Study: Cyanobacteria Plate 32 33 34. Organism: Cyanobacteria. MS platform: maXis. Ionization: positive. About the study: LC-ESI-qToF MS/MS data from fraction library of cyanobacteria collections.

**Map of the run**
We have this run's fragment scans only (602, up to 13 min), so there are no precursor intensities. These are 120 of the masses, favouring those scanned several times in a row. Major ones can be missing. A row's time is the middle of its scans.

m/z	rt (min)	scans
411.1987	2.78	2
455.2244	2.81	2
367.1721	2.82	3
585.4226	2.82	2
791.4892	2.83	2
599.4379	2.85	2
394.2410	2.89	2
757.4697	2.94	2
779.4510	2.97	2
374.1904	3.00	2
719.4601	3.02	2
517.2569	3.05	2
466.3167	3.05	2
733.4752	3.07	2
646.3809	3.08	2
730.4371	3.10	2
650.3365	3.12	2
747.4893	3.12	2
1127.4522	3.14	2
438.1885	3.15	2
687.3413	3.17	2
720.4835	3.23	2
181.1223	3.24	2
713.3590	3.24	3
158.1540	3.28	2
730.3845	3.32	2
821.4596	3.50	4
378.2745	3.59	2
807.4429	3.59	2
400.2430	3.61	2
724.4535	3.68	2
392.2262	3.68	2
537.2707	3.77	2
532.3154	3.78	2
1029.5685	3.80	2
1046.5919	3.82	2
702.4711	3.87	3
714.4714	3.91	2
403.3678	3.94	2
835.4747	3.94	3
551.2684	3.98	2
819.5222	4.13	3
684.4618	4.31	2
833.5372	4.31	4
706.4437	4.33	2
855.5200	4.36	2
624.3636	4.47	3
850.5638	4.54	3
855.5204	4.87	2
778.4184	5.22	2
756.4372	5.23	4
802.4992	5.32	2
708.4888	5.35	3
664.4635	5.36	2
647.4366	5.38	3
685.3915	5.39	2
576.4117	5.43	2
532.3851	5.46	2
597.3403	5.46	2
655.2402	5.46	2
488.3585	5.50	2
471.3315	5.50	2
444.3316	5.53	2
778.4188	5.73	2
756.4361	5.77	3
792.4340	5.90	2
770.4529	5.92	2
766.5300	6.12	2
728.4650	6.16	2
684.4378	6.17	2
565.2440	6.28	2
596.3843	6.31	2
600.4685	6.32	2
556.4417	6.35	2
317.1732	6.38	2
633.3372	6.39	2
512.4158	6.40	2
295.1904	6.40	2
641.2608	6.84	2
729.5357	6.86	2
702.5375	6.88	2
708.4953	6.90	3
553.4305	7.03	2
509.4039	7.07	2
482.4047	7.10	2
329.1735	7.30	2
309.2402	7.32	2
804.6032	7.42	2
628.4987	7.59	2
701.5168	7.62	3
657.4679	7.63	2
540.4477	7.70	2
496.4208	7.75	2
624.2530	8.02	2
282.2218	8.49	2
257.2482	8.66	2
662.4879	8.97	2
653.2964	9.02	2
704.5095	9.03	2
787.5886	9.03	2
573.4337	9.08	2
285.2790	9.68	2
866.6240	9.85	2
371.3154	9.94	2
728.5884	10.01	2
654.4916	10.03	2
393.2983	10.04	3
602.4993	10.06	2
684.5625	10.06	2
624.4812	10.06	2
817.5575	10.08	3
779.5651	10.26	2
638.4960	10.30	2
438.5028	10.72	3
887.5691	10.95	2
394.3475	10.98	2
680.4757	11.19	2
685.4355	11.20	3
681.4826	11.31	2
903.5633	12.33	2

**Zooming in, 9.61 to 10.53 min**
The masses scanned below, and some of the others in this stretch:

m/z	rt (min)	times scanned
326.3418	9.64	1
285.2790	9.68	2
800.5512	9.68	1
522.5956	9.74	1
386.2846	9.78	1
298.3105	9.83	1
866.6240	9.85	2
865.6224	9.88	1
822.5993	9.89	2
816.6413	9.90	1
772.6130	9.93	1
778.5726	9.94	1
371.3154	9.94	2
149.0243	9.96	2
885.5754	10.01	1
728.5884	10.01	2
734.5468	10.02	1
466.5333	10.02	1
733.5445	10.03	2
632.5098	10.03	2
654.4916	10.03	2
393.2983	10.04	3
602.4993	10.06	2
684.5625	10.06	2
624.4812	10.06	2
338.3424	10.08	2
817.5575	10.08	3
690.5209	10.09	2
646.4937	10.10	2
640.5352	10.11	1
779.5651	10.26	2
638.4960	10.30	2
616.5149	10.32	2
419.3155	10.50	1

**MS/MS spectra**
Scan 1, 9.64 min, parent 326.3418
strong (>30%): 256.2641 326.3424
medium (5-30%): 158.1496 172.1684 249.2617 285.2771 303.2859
Ion C21H44NO+, likely [M+H]+ of C21H43NO; structure open. (p = 0.77).
Structure candidates for C21H43NO [M+H]+, most likely first: N-dodecylnonanamide, CCCCCCCCCCCCNC(=O)CCCCCCCC: 0.15; amylamine-C16:0, CCCCCCCCCCCCCCCC(=O)NCCCCC: 0.05; not listed: 0.80
Assigned peaks: m/z 172.1684 C10H22NO+; m/z 256.2641 C16H34NO+ loss of C5H10; m/z 326.3424 C21H44NO+ precursor

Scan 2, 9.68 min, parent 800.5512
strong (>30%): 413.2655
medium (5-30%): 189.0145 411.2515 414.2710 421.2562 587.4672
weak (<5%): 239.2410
Tentative composition C43H78NO12+. Another ion of the same compound would help confirm this.

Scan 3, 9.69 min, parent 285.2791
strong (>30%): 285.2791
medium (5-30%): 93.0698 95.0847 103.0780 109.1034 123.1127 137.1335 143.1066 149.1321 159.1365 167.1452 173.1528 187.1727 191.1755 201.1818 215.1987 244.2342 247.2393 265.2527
Tentative composition C18H37O2+.

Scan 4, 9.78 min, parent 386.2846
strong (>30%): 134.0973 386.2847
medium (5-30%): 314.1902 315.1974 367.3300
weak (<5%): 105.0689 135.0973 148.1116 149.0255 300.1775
Ion C28H36N+, likely [M+H]+ of C28H35N; structure open. (p = 0.95). Likely class: Benzene and substituted derivatives.
Assigned peaks: m/z 105.0689 C8H9+; m/z 134.0973 C9H12N+; m/z 148.1116 C10H14N+; m/z 314.1902 C23H24N+ loss of C5H12; m/z 315.1974 C23H25N+•; m/z 386.2847 C28H36N+ precursor

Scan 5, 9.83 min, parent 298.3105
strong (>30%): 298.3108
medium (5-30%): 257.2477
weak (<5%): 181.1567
Tentative composition C19H40NO+. A better scan would help confirm this.

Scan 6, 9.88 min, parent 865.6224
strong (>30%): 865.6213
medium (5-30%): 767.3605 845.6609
Tentative composition C44H90NaO14+. Another ion of the same compound would help confirm this.

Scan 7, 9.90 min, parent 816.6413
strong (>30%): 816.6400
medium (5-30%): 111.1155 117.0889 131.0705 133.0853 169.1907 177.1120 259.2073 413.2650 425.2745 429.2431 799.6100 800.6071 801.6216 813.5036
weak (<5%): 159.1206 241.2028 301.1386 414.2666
Tentative composition C42H90NO13+. (p = 0.79).
Assigned peaks: m/z 131.0705 C6H11O3+; m/z 133.0853 C6H13O3+; m/z 177.1120 C8H17O4+; m/z 259.2073 C18H27O+; m/z 425.2745 C20H41O9+; m/z 799.6100 C42H87O13+ loss of NH3; m/z 800.6071 C41H86NO13+ loss of CH4; m/z 816.6400 C42H90NO13+ precursor

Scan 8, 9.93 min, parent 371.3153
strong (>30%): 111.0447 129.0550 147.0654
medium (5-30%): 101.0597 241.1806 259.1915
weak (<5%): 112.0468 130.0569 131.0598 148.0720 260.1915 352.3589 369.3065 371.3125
Level 3: C22H42O4 | [M+H]+ | Di(2-ethylhexyl) adipate or isomer | CCCCC(CC)COC(=O)CCCCC(=O)OCC(CC)CCCC. (Lipids and lipid-like molecules > Fatty Acyls).
Assigned peaks: m/z 101.0597 C5H9O2+; m/z 111.0447 C6H7O2+; m/z 129.0550 C6H9O3+; m/z 147.0654 C6H11O4+; m/z 241.1806 C14H25O3+; m/z 259.1915 C14H27O4+

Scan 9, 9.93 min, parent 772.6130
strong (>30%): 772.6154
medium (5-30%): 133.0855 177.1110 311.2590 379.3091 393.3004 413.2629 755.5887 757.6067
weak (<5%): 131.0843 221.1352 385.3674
Composition C40H86NO12+; not identified further. A better scan would help confirm this. (p = 0.92).
Assigned peaks: m/z 133.0855 C6H13O3+; m/z 177.1110 C8H17O4+; m/z 311.2590 C19H35O3+; m/z 379.3091 C23H41NO3+•; m/z 385.3674 C24H49O3+; m/z 393.3004 C24H41O4+; m/z 755.5887 C40H83O12+ loss of NH3; m/z 772.6154 C40H86NO12+ precursor

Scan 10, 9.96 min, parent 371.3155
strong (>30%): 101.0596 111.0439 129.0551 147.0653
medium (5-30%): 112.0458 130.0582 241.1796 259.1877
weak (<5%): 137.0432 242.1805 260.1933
Tentative: Di(2-ethylhexyl) adipate (C22H42O4, [M+H]+), CCCCC(CC)COC(=O)CCCCC(=O)OCC(CC)CCCC, or a close isomer. Class: Lipids and lipid-like molecules > Fatty Acyls.
Assigned peaks: m/z 101.0596 C5H9O2+; m/z 111.0439 C6H7O2+; m/z 129.0551 C6H9O3+; m/z 147.0653 C6H11O4+; m/z 241.1796 C14H25O3+

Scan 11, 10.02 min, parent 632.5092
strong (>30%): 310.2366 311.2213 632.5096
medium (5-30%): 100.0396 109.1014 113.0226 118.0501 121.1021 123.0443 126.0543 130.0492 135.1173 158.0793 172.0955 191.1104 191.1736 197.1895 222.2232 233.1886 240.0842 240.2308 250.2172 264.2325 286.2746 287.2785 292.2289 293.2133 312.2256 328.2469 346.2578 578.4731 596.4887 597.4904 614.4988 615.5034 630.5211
Ion C35H70NO8+, likely [M+H]+ of C35H69NO8; structure open. (p = 0.90).
Assigned peaks: m/z 100.0396 C4H6NO2+; m/z 109.1014 C8H13+; m/z 113.0226 C5H5O3+; m/z 118.0501 C4H8NO3+; m/z 121.1021 C9H13+; m/z 123.0443 C7H7O2+; m/z 126.0543 C6H8NO2+; m/z 130.0492 C5H8NO3+; m/z 135.1173 C10H15+; m/z 197.1895 C13H25O+; m/z 233.1886 C16H25O+; m/z 240.2308 C15H30NO+; m/z 250.2172 C16H28NO+; m/z 264.2325 C17H30NO+; m/z 286.2746 C17H36NO2+; m/z 292.2289 C18H30NO2+; m/z 310.2366 C18H32NO3+; m/z 311.2213 C18H31O4+; m/z 328.2469 C18H34NO4+; m/z 346.2578 C18H36NO5+; m/z 596.4887 C35H66NO6+ loss of 2 H2O; m/z 614.4988 C35H68NO7+ loss of H2O; m/z 632.5096 C35H70NO8+ precursor

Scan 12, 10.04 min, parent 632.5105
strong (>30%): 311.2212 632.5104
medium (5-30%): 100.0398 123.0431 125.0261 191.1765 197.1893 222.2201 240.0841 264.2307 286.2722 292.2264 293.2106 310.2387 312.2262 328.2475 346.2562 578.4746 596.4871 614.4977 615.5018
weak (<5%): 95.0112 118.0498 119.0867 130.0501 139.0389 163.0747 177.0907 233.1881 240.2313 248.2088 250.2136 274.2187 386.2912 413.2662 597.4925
Ion C35H70NO8+, likely [M+H]+ of C35H69NO8; structure open. (p = 0.91).
Assigned peaks: m/z 100.0398 C4H6NO2+; m/z 118.0498 C4H8NO3+; m/z 123.0431 C7H7O2+; m/z 130.0501 C5H8NO3+; m/z 139.0389 C7H7O3+; m/z 163.0747 C10H11O2+; m/z 177.0907 C11H13O2+; m/z 197.1893 C13H25O+; m/z 222.2201 C15H28N+; m/z 240.2313 C15H30NO+; m/z 264.2307 C17H30NO+; m/z 286.2722 C17H36NO2+; m/z 292.2264 C18H30NO2+; m/z 293.2106 C18H29O3+; m/z 310.2387 C18H32NO3+; m/z 311.2212 C18H31O4+; m/z 328.2475 C18H34NO4+; m/z 386.2912 C21H40NO5+; m/z 596.4871 C35H66NO6+ loss of 2 H2O; m/z 614.4977 C35H68NO7+ loss of H2O; m/z 632.5104 C35H70NO8+ precursor

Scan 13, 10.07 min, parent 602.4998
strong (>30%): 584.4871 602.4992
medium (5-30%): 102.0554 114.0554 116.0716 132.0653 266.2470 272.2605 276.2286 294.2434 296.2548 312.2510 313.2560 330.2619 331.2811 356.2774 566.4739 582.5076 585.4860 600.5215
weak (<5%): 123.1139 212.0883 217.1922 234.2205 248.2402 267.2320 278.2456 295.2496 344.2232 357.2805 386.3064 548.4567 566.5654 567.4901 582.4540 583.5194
Ion C34H68NO7+, likely [M+H]+ of C34H67NO7; structure open. (p = 0.81).
Assigned peaks: m/z 102.0554 C4H8NO2+; m/z 114.0554 C5H8NO2+; m/z 116.0716 C5H10NO2+; m/z 132.0653 C5H10NO3+; m/z 234.2205 C16H28N+; m/z 266.2470 C17H32NO+; m/z 267.2320 C17H31O2+; m/z 294.2434 C18H32NO2+; m/z 312.2510 C18H34NO3+; m/z 330.2619 C18H36NO4+; m/z 356.2774 C20H38NO4+; m/z 566.4739 C34H64NO5+ loss of 2 H2O; m/z 584.4871 C34H66NO6+ loss of H2O; m/z 602.4992 C34H68NO7+ precursor

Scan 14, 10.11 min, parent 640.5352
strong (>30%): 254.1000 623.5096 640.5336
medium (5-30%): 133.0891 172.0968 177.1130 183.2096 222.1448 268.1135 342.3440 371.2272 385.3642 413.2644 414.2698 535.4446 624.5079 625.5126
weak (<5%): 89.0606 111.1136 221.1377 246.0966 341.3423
Composition C34H74NO9+; not identified further. (p = 0.93). Likely class: Organooxygen compounds.
Assigned peaks: m/z 172.0968 C8H14NO3+; m/z 183.2096 C13H27+; m/z 341.3423 C22H45O2+; m/z 371.2272 C16H35O9+; m/z 623.5096 C34H71O9+ loss of NH3; m/z 624.5079 C33H70NO9+ loss of CH4; m/z 640.5336 C34H74NO9+ precursor

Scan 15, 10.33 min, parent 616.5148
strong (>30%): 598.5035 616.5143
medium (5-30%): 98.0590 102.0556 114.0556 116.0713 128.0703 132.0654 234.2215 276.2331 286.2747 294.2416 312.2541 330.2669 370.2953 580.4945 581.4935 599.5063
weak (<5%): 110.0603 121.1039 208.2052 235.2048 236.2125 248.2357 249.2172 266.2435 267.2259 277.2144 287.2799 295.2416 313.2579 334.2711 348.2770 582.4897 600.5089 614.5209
Ion C35H70NO7+, likely [M+H]+ of C35H69NO7; structure open. (p = 0.96).
Assigned peaks: m/z 98.0590 C5H8NO+; m/z 102.0556 C4H8NO2+; m/z 110.0603 C6H8NO+; m/z 114.0556 C5H8NO2+; m/z 116.0713 C5H10NO2+; m/z 128.0703 C6H10NO2+; m/z 132.0654 C5H10NO3+; m/z 208.2052 C14H26N+; m/z 234.2215 C16H28N+; m/z 235.2048 C16H27O+; m/z 248.2357 C17H30N+; m/z 276.2331 C18H30NO+; m/z 277.2144 C18H29O2+; m/z 286.2747 C17H36NO2+; m/z 294.2416 C18H32NO2+; m/z 295.2416 C22H31+; m/z 312.2541 C18H34NO3+; m/z 370.2953 C21H40NO4+; m/z 580.4945 C35H66NO5+ loss of 2 H2O; m/z 598.5035 C35H68NO6+ loss of H2O; m/z 616.5143 C35H70NO7+ precursor

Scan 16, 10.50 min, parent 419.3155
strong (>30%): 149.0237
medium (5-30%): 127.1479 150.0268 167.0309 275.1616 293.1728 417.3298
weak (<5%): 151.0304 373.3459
Composition C26H43O4+; not identified further. (p = 0.90). Likely class: Benzene and substituted derivatives.
Structure candidates for C26H42O4 [M+H]+, most likely first: Dinonyl phthalate, CCCCCCCCCOC(=O)c1ccccc1C(=O)OCCCCCCCCC: 0.14; Diisononyl phthalate, CC(C)CCCCCCOC(=O)c1ccccc1C(=O)OCCCCCCC(C)C: 0.07; Di(2-nonyl) phthalate, CCCCCCCC(C)OC(=O)c1ccccc1C(=O)OC(C)CCCCCCC: 0.07; Bis(3,5,5-trimethylhexyl) phthalate, CC(CCOC(=O)c1ccccc1C(=O)OCCC(C)CC(C)(C)C)CC(C)(C)C: 0.05; Octyl decyl phthalate, CCCCCCCCCCOC(=O)c1ccccc1C(=O)OCCCCCCCC: 0.05; not listed: 0.62
Assigned peaks: m/z 127.1479 C9H19+; m/z 149.0237 C8H5O3+; m/z 293.1728 C17H25O4+

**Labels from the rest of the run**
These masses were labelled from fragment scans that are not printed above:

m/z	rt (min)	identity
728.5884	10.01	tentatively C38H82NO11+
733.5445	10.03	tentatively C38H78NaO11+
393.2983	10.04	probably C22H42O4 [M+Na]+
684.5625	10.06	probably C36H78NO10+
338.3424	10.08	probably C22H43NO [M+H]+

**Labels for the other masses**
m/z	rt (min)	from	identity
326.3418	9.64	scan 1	probably C21H43NO [M+H]+
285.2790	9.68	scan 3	tentatively C18H37O2+
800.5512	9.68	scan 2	tentatively C43H78NO12+
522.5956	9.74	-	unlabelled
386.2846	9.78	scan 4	probably C28H35N [M+H]+
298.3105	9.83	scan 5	tentatively C19H40NO+
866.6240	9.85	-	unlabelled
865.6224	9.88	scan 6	tentatively C44H90NaO14+
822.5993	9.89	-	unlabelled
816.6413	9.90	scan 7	tentatively C42H90NO13+
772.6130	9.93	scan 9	probably C40H86NO12+
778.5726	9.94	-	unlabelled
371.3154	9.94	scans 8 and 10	tentatively Di(2-ethylhexyl) adipate or an isomer, C22H42O4 [M+H]+, usually a lab contaminant
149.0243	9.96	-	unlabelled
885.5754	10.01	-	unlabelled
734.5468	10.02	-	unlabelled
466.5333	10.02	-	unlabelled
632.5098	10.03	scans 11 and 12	probably C35H69NO8 [M+H]+
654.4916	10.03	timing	probably [M+Na]+ of the molecule that gives 632.5098 (C35H69NO8)
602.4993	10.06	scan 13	probably C34H67NO7 [M+H]+
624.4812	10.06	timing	probably [M+Na]+ of the molecule that gives 602.4993 (C34H67NO7)
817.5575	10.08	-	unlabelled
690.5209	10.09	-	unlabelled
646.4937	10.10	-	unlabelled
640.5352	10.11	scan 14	C34H74NO9+
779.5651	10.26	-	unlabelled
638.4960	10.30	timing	probably [M+Na]+ of the molecule that gives 616.5149 (C35H69NO7)
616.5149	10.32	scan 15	probably C35H69NO7 [M+H]+
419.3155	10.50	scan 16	C26H43O4+

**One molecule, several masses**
- At 10.03 min, 2 masses probably come from one molecule, C35H69NO8: 632.5098 [M+H]+ and 654.4916 [M+Na]+.
- At 10.06 min, 2 masses probably come from one molecule, C34H67NO7: 602.4993 [M+H]+ and 624.4812 [M+Na]+.
- At 10.32 min, 2 masses probably come from one molecule, C35H69NO7: 616.5149 [M+H]+ and 638.4960 [M+Na]+.